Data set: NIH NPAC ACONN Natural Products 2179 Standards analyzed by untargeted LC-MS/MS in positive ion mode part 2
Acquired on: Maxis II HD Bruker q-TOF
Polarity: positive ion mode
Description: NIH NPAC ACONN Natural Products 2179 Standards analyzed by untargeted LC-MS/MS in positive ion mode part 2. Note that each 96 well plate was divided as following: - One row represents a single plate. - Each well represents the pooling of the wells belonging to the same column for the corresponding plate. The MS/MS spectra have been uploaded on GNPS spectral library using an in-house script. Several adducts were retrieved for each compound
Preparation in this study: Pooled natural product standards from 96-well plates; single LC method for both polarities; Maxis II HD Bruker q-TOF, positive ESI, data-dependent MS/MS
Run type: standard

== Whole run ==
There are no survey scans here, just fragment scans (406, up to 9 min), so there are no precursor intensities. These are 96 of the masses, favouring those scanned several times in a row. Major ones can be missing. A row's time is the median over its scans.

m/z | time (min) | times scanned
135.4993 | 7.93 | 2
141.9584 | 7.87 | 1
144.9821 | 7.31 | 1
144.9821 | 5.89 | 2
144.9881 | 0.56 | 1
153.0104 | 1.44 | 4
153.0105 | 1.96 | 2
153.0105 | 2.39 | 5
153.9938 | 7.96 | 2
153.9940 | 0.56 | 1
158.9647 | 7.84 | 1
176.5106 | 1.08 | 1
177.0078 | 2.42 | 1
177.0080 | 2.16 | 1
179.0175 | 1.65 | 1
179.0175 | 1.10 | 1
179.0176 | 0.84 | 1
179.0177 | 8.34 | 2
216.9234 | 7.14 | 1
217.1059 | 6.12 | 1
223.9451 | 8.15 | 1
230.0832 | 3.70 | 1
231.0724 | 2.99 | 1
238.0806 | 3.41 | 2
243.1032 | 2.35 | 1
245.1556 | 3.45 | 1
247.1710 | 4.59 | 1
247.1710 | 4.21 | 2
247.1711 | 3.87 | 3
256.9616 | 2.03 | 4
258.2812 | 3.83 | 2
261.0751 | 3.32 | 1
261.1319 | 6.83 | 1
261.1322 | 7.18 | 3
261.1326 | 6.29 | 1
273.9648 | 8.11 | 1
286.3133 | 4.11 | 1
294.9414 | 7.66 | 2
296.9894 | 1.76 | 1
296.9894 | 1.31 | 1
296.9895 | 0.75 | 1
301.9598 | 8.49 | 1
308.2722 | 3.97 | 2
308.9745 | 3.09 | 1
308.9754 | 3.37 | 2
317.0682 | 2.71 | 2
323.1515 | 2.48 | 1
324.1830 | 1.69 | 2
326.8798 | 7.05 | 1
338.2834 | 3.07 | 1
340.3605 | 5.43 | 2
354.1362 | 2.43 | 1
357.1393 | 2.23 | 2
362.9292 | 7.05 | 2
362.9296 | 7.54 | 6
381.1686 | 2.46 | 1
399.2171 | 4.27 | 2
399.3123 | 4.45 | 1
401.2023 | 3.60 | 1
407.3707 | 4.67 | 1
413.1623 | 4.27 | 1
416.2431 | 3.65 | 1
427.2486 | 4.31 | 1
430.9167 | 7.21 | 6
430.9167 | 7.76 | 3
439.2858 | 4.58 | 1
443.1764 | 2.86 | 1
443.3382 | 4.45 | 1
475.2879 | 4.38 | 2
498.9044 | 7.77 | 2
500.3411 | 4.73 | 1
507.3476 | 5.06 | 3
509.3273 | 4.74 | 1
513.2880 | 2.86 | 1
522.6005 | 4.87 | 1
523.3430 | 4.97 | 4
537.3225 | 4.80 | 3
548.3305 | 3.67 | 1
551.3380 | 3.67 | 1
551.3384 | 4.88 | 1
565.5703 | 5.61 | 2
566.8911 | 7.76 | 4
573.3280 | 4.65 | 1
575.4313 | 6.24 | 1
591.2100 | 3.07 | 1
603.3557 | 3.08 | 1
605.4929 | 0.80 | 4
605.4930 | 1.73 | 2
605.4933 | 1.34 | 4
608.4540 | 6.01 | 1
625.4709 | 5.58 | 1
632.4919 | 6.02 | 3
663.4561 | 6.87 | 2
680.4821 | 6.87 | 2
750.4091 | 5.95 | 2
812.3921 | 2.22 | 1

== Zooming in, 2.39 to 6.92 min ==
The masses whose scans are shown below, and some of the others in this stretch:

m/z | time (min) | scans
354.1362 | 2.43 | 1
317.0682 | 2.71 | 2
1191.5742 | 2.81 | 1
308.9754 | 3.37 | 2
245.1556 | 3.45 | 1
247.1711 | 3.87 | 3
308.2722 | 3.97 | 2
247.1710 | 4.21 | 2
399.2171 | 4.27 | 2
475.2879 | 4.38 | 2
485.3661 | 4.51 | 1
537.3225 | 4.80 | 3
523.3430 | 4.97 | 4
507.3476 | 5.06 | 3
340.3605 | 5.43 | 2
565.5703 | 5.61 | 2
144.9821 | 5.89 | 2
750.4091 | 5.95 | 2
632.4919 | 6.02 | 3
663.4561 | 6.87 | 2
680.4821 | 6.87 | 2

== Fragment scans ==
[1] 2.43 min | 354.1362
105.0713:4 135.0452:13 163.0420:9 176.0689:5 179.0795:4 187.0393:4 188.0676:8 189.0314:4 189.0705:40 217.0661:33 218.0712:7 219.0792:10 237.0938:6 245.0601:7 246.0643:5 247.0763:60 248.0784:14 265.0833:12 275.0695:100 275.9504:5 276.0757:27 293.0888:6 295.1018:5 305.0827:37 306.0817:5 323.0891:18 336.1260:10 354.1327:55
The ion is C20H20NO5+. Class: Benzophenanthridine alkaloids.

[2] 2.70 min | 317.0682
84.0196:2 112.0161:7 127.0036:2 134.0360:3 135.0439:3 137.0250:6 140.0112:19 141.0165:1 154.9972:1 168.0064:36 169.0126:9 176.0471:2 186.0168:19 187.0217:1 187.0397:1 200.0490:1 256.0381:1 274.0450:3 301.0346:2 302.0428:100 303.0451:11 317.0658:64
The ion is C16H13O7+. Class: Flavonoids.

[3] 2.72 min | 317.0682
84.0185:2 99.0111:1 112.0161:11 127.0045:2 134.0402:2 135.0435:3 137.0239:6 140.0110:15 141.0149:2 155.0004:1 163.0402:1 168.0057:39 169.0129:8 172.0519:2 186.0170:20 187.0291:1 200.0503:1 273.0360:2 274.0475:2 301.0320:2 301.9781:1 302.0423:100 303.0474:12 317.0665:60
The ion is C16H13O7+. Class: Flavonoids.

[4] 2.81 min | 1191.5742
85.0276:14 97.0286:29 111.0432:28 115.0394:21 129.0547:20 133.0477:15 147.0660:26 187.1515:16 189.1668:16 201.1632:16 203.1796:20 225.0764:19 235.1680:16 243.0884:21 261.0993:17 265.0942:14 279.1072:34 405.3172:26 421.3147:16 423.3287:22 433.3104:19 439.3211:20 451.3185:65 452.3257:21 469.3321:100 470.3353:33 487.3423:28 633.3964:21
The ion is C57H91O26+. Class: Prenol lipids.

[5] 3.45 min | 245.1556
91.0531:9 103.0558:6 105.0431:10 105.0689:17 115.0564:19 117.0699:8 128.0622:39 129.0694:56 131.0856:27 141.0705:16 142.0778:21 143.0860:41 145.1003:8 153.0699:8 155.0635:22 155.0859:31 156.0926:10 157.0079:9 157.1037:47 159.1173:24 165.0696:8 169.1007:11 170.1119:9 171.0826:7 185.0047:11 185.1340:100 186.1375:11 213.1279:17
The ion is C16H21O2+.

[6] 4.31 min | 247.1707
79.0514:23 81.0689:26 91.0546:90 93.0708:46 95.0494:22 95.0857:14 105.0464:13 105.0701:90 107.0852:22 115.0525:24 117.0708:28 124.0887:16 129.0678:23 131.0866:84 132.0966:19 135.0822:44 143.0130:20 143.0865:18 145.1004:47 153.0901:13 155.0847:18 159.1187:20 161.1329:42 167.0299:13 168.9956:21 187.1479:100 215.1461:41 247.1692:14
The ion is C16H23O2+. Class: Prenol lipids.

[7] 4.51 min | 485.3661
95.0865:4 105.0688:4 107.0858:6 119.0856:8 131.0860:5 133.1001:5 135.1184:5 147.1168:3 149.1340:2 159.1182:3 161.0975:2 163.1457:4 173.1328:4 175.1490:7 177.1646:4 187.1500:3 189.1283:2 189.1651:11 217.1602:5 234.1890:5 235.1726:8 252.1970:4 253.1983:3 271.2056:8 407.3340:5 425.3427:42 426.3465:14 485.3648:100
The ion is C31H49O4+. Class: Prenol lipids.

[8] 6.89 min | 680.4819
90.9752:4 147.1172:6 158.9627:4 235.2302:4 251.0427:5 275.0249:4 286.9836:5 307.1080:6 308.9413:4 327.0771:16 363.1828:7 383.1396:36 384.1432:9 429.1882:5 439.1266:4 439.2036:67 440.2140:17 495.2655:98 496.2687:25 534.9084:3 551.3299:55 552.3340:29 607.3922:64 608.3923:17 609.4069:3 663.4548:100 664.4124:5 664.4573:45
The ion is C42H67NO4P+. Class: Organic phosphoric acids and derivatives.

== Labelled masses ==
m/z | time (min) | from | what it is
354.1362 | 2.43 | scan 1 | C20H20NO5+
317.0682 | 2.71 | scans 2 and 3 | C16H13O7+
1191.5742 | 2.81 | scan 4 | C57H91O26+
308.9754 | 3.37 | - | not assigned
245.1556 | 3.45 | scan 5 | C16H21O2+
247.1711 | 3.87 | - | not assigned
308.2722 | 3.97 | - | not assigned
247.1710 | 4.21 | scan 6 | C16H23O2+
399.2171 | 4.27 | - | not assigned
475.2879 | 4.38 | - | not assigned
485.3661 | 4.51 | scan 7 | C31H49O4+
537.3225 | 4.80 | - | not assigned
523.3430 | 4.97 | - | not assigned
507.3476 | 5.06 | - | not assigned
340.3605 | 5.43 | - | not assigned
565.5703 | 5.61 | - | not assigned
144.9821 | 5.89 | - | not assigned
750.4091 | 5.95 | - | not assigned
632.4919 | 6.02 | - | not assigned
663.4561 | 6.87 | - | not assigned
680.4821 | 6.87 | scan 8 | C42H67NO4P+